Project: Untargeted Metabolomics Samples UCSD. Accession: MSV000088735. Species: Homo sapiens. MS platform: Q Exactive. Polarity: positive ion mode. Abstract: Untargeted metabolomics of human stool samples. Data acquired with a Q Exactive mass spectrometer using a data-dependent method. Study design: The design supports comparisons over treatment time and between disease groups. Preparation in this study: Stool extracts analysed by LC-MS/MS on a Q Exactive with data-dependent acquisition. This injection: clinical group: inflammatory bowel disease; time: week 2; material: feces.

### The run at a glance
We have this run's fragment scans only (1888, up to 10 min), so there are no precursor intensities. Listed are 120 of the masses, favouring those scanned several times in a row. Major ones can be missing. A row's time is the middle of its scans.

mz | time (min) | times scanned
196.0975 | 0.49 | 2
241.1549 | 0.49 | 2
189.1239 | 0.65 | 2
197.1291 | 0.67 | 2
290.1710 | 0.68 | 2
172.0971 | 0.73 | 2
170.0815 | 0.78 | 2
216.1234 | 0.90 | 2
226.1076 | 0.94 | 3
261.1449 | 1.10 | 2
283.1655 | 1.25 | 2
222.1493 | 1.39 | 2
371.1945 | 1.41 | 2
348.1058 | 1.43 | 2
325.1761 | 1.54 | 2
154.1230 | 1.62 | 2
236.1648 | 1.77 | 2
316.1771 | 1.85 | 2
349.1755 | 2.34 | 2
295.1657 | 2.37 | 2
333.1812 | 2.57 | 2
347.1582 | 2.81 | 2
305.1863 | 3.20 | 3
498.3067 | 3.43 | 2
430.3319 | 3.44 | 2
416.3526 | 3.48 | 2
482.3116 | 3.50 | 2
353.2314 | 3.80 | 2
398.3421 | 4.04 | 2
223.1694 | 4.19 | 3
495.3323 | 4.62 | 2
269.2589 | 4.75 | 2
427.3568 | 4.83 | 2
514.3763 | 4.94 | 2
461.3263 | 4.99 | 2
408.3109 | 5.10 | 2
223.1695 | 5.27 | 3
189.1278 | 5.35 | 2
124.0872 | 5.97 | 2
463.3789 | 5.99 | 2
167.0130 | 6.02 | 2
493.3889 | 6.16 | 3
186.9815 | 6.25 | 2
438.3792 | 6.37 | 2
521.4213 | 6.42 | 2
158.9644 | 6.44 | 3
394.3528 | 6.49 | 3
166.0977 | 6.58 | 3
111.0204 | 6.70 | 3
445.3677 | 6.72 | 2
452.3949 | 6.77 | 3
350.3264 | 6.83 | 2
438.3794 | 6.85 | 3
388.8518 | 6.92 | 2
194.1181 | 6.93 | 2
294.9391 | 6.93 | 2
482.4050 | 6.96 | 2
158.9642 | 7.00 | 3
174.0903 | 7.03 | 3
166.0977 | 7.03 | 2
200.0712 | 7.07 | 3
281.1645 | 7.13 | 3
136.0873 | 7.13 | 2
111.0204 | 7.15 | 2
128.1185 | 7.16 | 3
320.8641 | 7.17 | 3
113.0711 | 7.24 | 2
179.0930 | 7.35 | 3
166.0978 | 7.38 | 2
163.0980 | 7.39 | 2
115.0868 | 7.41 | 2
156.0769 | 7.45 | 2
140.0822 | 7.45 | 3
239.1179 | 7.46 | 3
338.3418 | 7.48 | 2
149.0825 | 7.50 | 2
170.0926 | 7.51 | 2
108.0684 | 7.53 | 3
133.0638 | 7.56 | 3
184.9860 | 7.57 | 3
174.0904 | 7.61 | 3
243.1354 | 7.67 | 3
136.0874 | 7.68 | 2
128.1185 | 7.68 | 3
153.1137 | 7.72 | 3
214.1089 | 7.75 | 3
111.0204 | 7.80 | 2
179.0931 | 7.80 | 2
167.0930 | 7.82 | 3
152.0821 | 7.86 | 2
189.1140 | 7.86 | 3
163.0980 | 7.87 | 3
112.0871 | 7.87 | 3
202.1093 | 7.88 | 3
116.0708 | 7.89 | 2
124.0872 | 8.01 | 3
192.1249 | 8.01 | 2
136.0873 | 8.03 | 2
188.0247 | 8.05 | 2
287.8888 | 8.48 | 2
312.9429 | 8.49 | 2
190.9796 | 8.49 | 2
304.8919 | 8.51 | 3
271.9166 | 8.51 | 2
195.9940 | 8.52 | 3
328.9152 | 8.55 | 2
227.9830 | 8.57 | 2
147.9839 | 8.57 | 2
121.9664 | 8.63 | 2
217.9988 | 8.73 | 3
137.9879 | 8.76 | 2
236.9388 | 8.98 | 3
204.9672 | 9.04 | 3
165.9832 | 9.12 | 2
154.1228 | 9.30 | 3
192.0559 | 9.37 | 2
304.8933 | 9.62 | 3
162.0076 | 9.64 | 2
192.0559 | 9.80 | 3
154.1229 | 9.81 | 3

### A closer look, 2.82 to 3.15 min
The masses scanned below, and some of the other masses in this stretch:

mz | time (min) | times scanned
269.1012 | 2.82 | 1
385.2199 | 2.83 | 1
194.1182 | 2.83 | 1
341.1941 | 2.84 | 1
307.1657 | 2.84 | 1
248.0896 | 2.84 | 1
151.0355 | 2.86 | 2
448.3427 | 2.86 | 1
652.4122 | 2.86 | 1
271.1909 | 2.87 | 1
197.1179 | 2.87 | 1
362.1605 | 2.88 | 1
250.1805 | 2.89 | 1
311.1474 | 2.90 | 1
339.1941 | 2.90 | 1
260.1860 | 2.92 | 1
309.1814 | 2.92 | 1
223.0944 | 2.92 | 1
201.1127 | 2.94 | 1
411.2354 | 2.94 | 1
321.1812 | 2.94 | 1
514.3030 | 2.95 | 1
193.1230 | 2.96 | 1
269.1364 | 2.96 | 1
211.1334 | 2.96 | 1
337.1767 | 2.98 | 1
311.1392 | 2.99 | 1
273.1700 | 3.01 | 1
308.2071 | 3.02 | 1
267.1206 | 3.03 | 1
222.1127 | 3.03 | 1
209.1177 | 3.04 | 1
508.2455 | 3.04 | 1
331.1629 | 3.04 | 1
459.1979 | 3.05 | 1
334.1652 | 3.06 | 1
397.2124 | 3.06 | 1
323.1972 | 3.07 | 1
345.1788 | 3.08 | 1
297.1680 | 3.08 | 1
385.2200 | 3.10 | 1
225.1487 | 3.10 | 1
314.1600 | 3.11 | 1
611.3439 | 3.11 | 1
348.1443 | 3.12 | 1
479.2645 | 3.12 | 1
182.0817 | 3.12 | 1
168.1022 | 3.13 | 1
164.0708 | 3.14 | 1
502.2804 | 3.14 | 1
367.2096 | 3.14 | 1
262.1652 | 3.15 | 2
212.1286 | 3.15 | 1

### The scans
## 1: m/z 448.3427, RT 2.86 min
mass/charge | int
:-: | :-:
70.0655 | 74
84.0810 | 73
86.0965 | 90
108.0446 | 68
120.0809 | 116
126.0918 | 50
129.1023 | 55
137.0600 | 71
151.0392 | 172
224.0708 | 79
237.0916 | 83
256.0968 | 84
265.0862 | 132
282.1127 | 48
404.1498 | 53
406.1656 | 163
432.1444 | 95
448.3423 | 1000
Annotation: Ion formula probably C27H46NO4+.

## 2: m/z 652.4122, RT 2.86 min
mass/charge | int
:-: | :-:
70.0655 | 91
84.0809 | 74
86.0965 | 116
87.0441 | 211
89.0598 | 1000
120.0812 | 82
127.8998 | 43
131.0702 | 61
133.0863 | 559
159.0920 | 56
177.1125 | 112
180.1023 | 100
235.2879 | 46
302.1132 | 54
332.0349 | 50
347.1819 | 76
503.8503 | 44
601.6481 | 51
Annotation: [M+NH4]+ of C28H58O15, probably HO-PEG14-OH, OCCOCCOCCOCCOCCOCCOCCOCCOCCOCCOCCOCCOCCOCCO. Likely class: Organooxygen compounds.
Ranked candidates for C28H58O15 [M+NH4]+: HO-PEG14-OH, OCCOCCOCCOCCOCCOCCOCCOCCOCCOCCOCCOCCOCCOCCO 82%; something else 18%
Peak assignments: m/z 87.0441 C4H7O2+; m/z 89.0598 C4H9O2+; m/z 131.0702 C6H11O3+; m/z 133.0863 C6H13O3+; m/z 177.1125 C8H17O4+; m/z 180.1023 C10H14NO2+

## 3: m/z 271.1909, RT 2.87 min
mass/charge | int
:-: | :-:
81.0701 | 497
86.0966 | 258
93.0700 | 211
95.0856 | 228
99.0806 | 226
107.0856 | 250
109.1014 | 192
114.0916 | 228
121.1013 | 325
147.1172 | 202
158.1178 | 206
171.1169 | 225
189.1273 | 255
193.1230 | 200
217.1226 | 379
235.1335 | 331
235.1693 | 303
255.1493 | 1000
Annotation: Mass differences fit 2 H2O to 235.1693. By mass alone: 121.1013 C9H13+, 109.1014 C8H13+, 107.0856 C8H11+, 99.0806 C6H11O+, 95.0856 C7H11+, 93.0700 C7H9+, 86.0966 C5H12N+, 81.0701 C6H9+. Possible markers: 86.0966 (leucine or isoleucine immonium). No formula scored well. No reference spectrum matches.

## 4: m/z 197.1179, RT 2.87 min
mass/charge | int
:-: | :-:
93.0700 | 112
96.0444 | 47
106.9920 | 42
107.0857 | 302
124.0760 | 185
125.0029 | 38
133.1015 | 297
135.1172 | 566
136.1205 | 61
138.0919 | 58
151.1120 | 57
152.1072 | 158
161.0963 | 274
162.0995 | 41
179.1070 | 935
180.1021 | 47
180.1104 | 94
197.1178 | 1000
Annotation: C11H16O3, [M+H]+: Loliolide or an isomer (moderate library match). OC1CC(C)(C)C2=CC(=O)OC2(C)C1. (Organoheterocyclic compounds / Benzofurans).
Peak assignments: m/z 93.0700 C7H9+ (loss of C4H8O3); m/z 107.0857 C8H11+ (loss of C3H6O3); m/z 133.1015 C10H13+ (loss of CH2O2 + H2O); m/z 135.1172 C10H15+ (loss of CH2O3); m/z 151.1120 C10H15O+ (loss of CH2O2); m/z 161.0963 C11H13O+ (loss of 2 H2O); m/z 179.1070 C11H15O2+ (loss of H2O); m/z 197.1178 C11H17O3+ precursor

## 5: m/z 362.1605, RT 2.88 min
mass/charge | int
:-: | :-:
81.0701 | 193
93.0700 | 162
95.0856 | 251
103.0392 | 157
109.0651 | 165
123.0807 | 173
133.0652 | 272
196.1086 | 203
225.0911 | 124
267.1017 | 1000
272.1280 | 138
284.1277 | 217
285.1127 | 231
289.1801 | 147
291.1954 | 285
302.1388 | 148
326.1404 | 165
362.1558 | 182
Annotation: Ion formula probably C19H24NO6+.
Peak assignments: m/z 81.0701 C6H9+; m/z 93.0700 C7H9+; m/z 95.0856 C7H11+; m/z 103.0392 C4H7O3+; m/z 109.0651 C7H9O+; m/z 123.0807 C8H11O+; m/z 133.0652 C9H9O+; m/z 225.0911 C15H13O2+ (loss of C4H11NO4); m/z 267.1017 C17H15O3+; m/z 272.1280 C16H18NO3+ (loss of C3H6O3); m/z 284.1277 C17H18NO3+ (loss of C2H6O3); m/z 285.1127 C17H17O4+ (loss of C2H7NO2); m/z 302.1388 C17H20NO4+ (loss of C2H4O2); m/z 326.1404 C19H20NO4+ (loss of 2 H2O)

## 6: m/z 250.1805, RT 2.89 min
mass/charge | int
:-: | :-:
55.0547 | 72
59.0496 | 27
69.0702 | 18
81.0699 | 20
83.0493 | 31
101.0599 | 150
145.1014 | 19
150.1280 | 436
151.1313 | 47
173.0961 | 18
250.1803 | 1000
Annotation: Ion formula C15H24NO2+; adduct and structure open.
Peak assignments: m/z 55.0547 C4H7+ (loss of C11H17NO2); m/z 59.0496 C3H7O+ (loss of C12H17NO); m/z 69.0702 C5H9+ (loss of C10H15NO2); m/z 81.0699 C6H9+ (loss of C9H15NO2); m/z 83.0493 C5H7O+ (loss of C10H17NO); m/z 101.0599 C5H9O2+ (loss of C10H15N); m/z 145.1014 C11H13+ (loss of C4H11NO2); m/z 150.1280 C10H16N+ (loss of C5H8O2); m/z 173.0961 C12H13O+; m/z 250.1803 C15H24NO2+ precursor

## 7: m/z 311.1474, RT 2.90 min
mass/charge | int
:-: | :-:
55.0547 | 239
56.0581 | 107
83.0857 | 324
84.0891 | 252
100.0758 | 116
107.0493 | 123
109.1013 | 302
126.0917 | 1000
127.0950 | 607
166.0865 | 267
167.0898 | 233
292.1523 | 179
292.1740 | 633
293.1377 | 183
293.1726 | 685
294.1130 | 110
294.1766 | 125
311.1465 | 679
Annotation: Ion formula probably C14H24NaO6+. The call may need more than this one scan. Much of the strong signal is not assigned to this ion.

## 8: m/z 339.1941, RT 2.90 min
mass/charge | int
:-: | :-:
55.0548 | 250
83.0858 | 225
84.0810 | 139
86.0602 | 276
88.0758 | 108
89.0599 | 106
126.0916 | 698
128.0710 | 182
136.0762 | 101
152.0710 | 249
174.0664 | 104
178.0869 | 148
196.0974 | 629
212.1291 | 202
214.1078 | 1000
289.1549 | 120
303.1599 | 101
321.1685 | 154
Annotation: By mass alone: 136.0762 C8H10NO+, 128.0710 C6H10NO2+, 126.0916 C7H12NO+, 89.0599 C4H9O2+, 88.0758 C4H10NO+, 86.0602 C4H8NO+, 84.0810 C5H10N+, 83.0858 C6H11+, 55.0548 C4H7+. No formula scored well. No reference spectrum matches.

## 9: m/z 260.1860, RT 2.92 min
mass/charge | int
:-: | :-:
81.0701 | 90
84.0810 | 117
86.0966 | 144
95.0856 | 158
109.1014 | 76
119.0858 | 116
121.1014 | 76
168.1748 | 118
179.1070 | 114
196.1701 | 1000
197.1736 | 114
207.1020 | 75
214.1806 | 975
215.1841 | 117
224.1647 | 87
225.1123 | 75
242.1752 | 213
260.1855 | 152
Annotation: Ion formula C13H26NO4+; adduct and structure open.
Peak assignments: m/z 81.0701 C6H9+ (loss of C7H17NO4); m/z 84.0810 C5H10N+ (loss of C8H16O4); m/z 86.0966 C5H12N+ (loss of C8H14O4); m/z 95.0856 C7H11+ (loss of C6H15NO4); m/z 109.1014 C8H13+ (loss of C5H13NO4); m/z 119.0858 C9H11+; m/z 121.1014 C9H13+; m/z 168.1748 C11H22N+ (loss of C2H4O4); m/z 179.1070 C11H15O2+; m/z 196.1701 C12H22NO+ (loss of CH2O2 + H2O); m/z 214.1806 C12H24NO2+ (loss of CH2O2); m/z 224.1647 C13H22NO2+ (loss of 2 H2O); m/z 242.1752 C13H24NO3+ (loss of H2O); m/z 260.1855 C13H26NO4+ precursor

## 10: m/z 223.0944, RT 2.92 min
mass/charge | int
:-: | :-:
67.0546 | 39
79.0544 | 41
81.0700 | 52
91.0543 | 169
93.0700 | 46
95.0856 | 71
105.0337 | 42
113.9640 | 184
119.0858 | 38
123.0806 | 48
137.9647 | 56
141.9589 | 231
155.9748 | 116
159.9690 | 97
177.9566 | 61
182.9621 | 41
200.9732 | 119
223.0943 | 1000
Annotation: Ion formula probably C10H16NaO4+. A better scan would help confirm this.

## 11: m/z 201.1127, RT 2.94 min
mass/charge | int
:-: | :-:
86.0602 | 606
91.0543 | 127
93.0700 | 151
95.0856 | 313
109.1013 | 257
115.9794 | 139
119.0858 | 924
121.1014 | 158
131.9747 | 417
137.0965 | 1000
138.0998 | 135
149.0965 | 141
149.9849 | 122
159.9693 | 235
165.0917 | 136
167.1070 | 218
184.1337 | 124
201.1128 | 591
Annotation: Likely formula C10H16O4 ([M+H]+, ion C10H17O4+).
Peak assignments: m/z 91.0543 C7H7+; m/z 93.0700 C7H9+ (loss of C3H8O4); m/z 95.0856 C7H11+ (loss of C3H6O4); m/z 109.1013 C8H13+ (loss of C2H4O4); m/z 119.0858 C9H11+; m/z 121.1014 C9H13+ (loss of CH4O4); m/z 137.0965 C9H13O+ (loss of CH2O2 + H2O); m/z 165.0917 C10H13O2+ (loss of 2 H2O); m/z 201.1128 C10H17O4+ precursor

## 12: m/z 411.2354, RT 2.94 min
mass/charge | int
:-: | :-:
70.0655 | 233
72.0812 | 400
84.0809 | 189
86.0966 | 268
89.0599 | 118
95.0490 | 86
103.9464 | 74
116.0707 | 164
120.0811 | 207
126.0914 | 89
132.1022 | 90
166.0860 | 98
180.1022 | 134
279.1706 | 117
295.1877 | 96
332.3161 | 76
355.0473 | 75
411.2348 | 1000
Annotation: By mass alone: 132.1022 C6H14NO2+, 126.0914 C7H12NO+, 120.0811 C8H10N+, 116.0707 C5H10NO2+, 95.0490 C6H7O+, 89.0599 C4H9O2+, 86.0966 C5H12N+, 84.0809 C5H10N+, 72.0812 C4H10N+, 70.0655 C4H8N+. Possible markers: 120.0811 (phenylalanine immonium), 89.0599 (polyethylene glycol unit), 86.0966 (leucine or isoleucine immonium). No formula scored well. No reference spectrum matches.

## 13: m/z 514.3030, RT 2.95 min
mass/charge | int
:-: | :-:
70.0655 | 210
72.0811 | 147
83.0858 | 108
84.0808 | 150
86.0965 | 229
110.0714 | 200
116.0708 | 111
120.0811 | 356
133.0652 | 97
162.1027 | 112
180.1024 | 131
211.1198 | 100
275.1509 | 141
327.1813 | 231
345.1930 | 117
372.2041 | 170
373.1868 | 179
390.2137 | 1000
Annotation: Ion formula probably C27H40N5O5+.
Peak assignments: m/z 70.0655 C4H8N+; m/z 72.0811 C4H10N+; m/z 83.0858 C6H11+; m/z 84.0808 C5H10N+; m/z 86.0965 C5H12N+; m/z 110.0714 C5H8N3+; m/z 116.0708 C5H10NO2+; m/z 120.0811 C8H10N+; m/z 133.0652 C9H9O+; m/z 162.1027 C9H12N3+; m/z 180.1024 C10H14NO2+; m/z 211.1198 C9H15N4O2+; m/z 275.1509 C14H19N4O2+; m/z 327.1813 C18H23N4O2+ (loss of C9H17NO3); m/z 345.1930 C18H25N4O3+ (loss of C9H15NO2); m/z 372.2041 C19H26N5O3+ (loss of C8H14O2); m/z 373.1868 C19H25N4O4+ (loss of C8H15NO); m/z 390.2137 C19H28N5O4+ (loss of C8H12O)

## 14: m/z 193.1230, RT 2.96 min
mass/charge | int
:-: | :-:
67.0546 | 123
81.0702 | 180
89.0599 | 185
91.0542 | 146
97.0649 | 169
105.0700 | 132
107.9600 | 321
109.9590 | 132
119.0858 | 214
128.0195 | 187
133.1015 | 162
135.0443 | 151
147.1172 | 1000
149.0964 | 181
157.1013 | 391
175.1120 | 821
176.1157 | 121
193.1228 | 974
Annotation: Likely formula C12H16O2 ([M+H]+, ion C12H17O2+).
Ranked candidates for C12H16O2 [M+H]+: Senkyunolide A, CCCCC1OC(=O)C2=C1CCC=C2 11%; something else 89%
Peak assignments: m/z 67.0546 C5H7+ (loss of C7H10O2); m/z 81.0702 C6H9+ (loss of C6H8O2); m/z 91.0542 C7H7+ (loss of C5H10O2); m/z 97.0649 C6H9O+ (loss of C6H8O); m/z 105.0700 C8H9+ (loss of C4H8O2); m/z 119.0858 C9H11+ (loss of C3H6O2); m/z 133.1015 C10H13+ (loss of C2H4O2); m/z 135.0443 C8H7O2+ (loss of C4H10); m/z 147.1172 C11H15+ (loss of CH2O2); m/z 149.0964 C10H13O+ (loss of C2H4O); m/z 157.1013 C12H13+ (loss of 2 H2O); m/z 175.1120 C12H15O+ (loss of H2O); m/z 193.1228 C12H17O2+ precursor

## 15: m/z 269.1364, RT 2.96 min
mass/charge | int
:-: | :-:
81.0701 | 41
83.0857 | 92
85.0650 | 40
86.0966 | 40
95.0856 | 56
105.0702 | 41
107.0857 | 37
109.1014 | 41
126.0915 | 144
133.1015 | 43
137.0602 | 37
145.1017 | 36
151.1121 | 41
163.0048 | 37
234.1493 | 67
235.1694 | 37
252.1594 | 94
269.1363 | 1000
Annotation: By mass alone: 145.1017 C11H13+, 133.1015 C10H13+, 126.0915 C7H12NO+, 109.1014 C8H13+, 107.0857 C8H11+, 105.0702 C8H9+, 95.0856 C7H11+, 86.0966 C5H12N+, 85.0650 C5H9O+, 83.0857 C6H11+, 81.0701 C6H9+. Possible markers: 86.0966 (leucine or isoleucine immonium). No formula scored well. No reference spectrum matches.

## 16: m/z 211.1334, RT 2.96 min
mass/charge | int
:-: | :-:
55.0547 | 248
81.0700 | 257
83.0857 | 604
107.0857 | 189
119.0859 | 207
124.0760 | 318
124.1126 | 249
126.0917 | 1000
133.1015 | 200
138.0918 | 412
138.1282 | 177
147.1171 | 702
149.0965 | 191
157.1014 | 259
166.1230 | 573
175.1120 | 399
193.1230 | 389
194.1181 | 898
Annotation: Ion formula C12H19O3+; adduct and structure open.
Peak assignments: m/z 55.0547 C4H7+ (loss of C8H12O3); m/z 81.0700 C6H9+ (loss of C6H10O3); m/z 83.0857 C6H11+ (loss of C6H8O3); m/z 107.0857 C8H11+ (loss of C4H8O3); m/z 119.0859 C9H11+ (loss of C3H8O3); m/z 133.1015 C10H13+ (loss of C2H6O3); m/z 147.1171 C11H15+ (loss of CH2O2 + H2O); m/z 149.0965 C10H13O+ (loss of C2H6O2); m/z 157.1014 C12H13+ (loss of 3 H2O); m/z 175.1120 C12H15O+ (loss of 2 H2O); m/z 193.1230 C12H17O2+ (loss of H2O)

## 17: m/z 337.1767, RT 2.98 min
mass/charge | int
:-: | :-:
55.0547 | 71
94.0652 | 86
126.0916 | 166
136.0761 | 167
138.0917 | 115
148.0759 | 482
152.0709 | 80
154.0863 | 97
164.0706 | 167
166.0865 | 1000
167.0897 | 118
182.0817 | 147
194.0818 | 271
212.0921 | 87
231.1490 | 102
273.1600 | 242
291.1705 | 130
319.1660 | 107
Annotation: Likely formula C17H24N2O5 ([M+H]+, ion C17H25N2O5+).
Peak assignments: m/z 55.0547 C4H7+; m/z 94.0652 C6H8N+; m/z 126.0916 C7H12NO+; m/z 136.0761 C8H10NO+; m/z 138.0917 C8H12NO+ (loss of C9H13NO4); m/z 148.0759 C9H10NO+ (loss of C8H15NO4); m/z 152.0709 C8H10NO2+ (loss of C9H15NO3); m/z 154.0863 C8H12NO2+ (loss of C9H13NO3); m/z 164.0706 C9H10NO2+ (loss of C8H15NO3); m/z 166.0865 C9H12NO2+ (loss of C8H13NO3); m/z 182.0817 C9H12NO3+ (loss of C8H13NO2); m/z 194.0818 C10H12NO3+ (loss of C7H13NO2); m/z 212.0921 C10H14NO4+ (loss of C7H11NO); m/z 231.1490 C14H19N2O+ (loss of C3H6O4); m/z 273.1600 C16H21N2O2+ (loss of CH2O2 + H2O); m/z 291.1705 C16H23N2O3+ (loss of CH2O2); m/z 319.1660 C17H23N2O4+ (loss of H2O)

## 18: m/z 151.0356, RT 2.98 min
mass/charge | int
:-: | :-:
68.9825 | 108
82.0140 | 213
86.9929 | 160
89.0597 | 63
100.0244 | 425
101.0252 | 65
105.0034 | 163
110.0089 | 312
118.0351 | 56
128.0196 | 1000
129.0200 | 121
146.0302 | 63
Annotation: Probably not a sample metabolite as such: magnesium adduct ion, MgC5H7N2O2+.

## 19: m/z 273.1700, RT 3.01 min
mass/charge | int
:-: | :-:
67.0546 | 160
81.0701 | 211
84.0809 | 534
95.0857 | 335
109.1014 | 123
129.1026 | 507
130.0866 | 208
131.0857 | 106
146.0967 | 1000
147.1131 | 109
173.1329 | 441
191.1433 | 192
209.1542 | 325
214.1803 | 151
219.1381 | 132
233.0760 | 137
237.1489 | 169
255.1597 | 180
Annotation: Mass differences fit H2O to 255.1597, 2 H2O to 237.1489, 3 H2O to 219.1381, CH2O2 + H2O to 209.1542. By mass alone: 146.0967 C10H12N+, 129.1026 C6H13N2O+, 109.1014 C8H13+, 95.0857 C7H11+, 84.0809 C5H10N+, 81.0701 C6H9+, 67.0546 C5H7+. Possible markers: 84.0809 (lysine or pipecolate immonium). No formula scored well. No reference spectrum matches.

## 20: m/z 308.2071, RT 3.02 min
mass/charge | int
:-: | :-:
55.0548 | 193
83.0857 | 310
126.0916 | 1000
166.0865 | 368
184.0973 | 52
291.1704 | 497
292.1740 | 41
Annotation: By mass alone: 83.0857 C6H11+, 55.0548 C4H7+. No formula scored well. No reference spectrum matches.

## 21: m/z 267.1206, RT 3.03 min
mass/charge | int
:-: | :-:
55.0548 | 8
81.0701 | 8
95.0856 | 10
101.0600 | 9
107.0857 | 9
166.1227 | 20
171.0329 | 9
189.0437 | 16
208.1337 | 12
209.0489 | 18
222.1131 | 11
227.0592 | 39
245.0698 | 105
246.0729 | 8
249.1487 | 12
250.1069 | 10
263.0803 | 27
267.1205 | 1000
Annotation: Ion formula C12H20NaO5+; adduct and structure open. This ion alone may not settle the call.

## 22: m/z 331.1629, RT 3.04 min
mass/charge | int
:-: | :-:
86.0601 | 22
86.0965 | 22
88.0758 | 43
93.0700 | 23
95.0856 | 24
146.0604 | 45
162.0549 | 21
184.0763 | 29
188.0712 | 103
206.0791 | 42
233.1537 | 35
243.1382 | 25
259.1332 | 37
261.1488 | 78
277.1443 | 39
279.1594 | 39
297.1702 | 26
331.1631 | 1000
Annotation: By mass alone: 95.0856 C7H11+, 93.0700 C7H9+, 88.0758 C4H10NO+, 86.0965 C5H12N+, 86.0601 C4H8NO+. Possible markers: 86.0965 (leucine or isoleucine immonium). No formula scored well. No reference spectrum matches.

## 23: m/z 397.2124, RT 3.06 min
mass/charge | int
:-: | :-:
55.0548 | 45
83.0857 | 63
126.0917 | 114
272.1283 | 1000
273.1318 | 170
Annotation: Ion formula probably C23H29N2O4+.
Peak assignments: m/z 55.0548 C4H7+; m/z 83.0857 C6H11+; m/z 126.0917 C7H12NO+; m/z 272.1283 C16H18NO3+ (loss of C7H11NO)

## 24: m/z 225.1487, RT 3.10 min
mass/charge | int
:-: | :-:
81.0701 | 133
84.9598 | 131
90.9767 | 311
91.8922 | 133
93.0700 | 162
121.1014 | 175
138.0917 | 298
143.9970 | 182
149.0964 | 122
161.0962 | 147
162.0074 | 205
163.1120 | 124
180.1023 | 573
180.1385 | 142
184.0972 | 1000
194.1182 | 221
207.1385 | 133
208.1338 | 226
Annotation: Ion formula probably C13H21O3+. Much of the strong signal is not assigned to this ion.

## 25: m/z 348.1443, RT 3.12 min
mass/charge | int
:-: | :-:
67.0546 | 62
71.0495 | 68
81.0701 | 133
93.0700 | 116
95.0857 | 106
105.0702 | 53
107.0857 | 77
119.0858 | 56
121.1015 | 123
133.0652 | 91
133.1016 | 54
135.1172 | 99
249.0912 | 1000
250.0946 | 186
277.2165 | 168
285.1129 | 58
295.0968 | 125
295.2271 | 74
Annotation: Likely formula C18H18O6 ([M+NH4]+, ion C18H22NO6+). A better scan would help confirm this.
Peak assignments: m/z 67.0546 C5H7+; m/z 71.0495 C4H7O+; m/z 81.0701 C6H9+; m/z 93.0700 C7H9+; m/z 95.0857 C7H11+; m/z 105.0702 C8H9+; m/z 107.0857 C8H11+; m/z 119.0858 C9H11+; m/z 121.1015 C9H13+; m/z 133.0652 C9H9O+; m/z 133.1016 C10H13+; m/z 135.1172 C10H15+; m/z 249.0912 C17H13O2+; m/z 285.1129 C17H17O4+ (loss of CH5NO2); m/z 295.0968 C18H15O4+ (loss of 2 H2O + NH3)

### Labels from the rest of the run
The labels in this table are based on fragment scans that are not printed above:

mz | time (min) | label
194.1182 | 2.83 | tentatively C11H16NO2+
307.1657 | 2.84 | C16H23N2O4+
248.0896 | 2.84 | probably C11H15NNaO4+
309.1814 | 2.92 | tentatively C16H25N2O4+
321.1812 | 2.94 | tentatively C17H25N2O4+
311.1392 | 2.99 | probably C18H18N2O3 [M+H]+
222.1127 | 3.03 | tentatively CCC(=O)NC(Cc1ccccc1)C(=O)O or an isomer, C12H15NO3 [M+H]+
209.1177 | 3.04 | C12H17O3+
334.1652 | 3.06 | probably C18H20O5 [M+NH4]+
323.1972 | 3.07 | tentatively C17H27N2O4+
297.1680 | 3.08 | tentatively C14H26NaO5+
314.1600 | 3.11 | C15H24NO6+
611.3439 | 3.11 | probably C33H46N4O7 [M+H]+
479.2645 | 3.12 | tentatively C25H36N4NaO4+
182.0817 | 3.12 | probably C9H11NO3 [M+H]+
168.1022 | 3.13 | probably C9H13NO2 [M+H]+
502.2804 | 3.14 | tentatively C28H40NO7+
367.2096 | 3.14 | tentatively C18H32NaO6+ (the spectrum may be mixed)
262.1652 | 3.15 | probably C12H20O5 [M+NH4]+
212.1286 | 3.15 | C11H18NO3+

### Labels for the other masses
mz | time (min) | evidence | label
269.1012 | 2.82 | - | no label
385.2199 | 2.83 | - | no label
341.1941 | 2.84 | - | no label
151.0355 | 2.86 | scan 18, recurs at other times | probably a magnesium adduct ion (perhaps background, or a peak's tail)
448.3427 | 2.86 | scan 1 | tentatively C27H46NO4+
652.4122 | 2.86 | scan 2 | likely HO-PEG14-OH, C28H58O15 [M+NH4]+, usually a lab contaminant
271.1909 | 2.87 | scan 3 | no label
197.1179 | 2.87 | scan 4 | tentatively Loliolide or an isomer, C11H16O3 [M+H]+
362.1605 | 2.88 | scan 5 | tentatively C19H24NO6+
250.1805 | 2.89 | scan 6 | C15H24NO2+
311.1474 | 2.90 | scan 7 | tentatively C14H24NaO6+ (the spectrum may be mixed)
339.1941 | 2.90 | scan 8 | no label
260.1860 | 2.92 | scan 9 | C13H26NO4+
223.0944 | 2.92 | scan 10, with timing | probably [M+Na]+ of the molecule that gives 201.1127 (C10H16O4)
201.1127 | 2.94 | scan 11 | probably C10H16O4 [M+H]+
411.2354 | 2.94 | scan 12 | no label
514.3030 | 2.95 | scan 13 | tentatively C27H40N5O5+
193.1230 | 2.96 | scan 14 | probably C12H16O2 [M+H]+
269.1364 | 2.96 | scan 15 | no label
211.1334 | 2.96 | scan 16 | C12H19O3+
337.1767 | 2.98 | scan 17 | probably C17H24N2O5 [M+H]+
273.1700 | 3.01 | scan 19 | no label
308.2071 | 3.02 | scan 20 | no label
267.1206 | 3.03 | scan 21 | probably C12H20NaO5+
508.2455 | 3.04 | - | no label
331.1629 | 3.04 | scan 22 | no label
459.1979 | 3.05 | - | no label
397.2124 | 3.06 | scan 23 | tentatively C23H29N2O4+
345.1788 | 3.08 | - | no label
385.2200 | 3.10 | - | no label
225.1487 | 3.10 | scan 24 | tentatively C13H21O3+ (the spectrum may be mixed)
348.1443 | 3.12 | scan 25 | probably C18H18O6 [M+NH4]+
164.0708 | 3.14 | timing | probably [M+H-H2O]+ of the molecule that gives 182.0817 (C9H11NO3)

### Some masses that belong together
- At 2.94 min, 2 masses probably come from one molecule, C10H16O4: 201.1127 [M+H]+ and 223.0944 [M+Na]+.
- At 3.12 min, 2 masses probably come from one molecule, C9H11NO3: 182.0817 [M+H]+ and 164.0708 [M+H-H2O]+.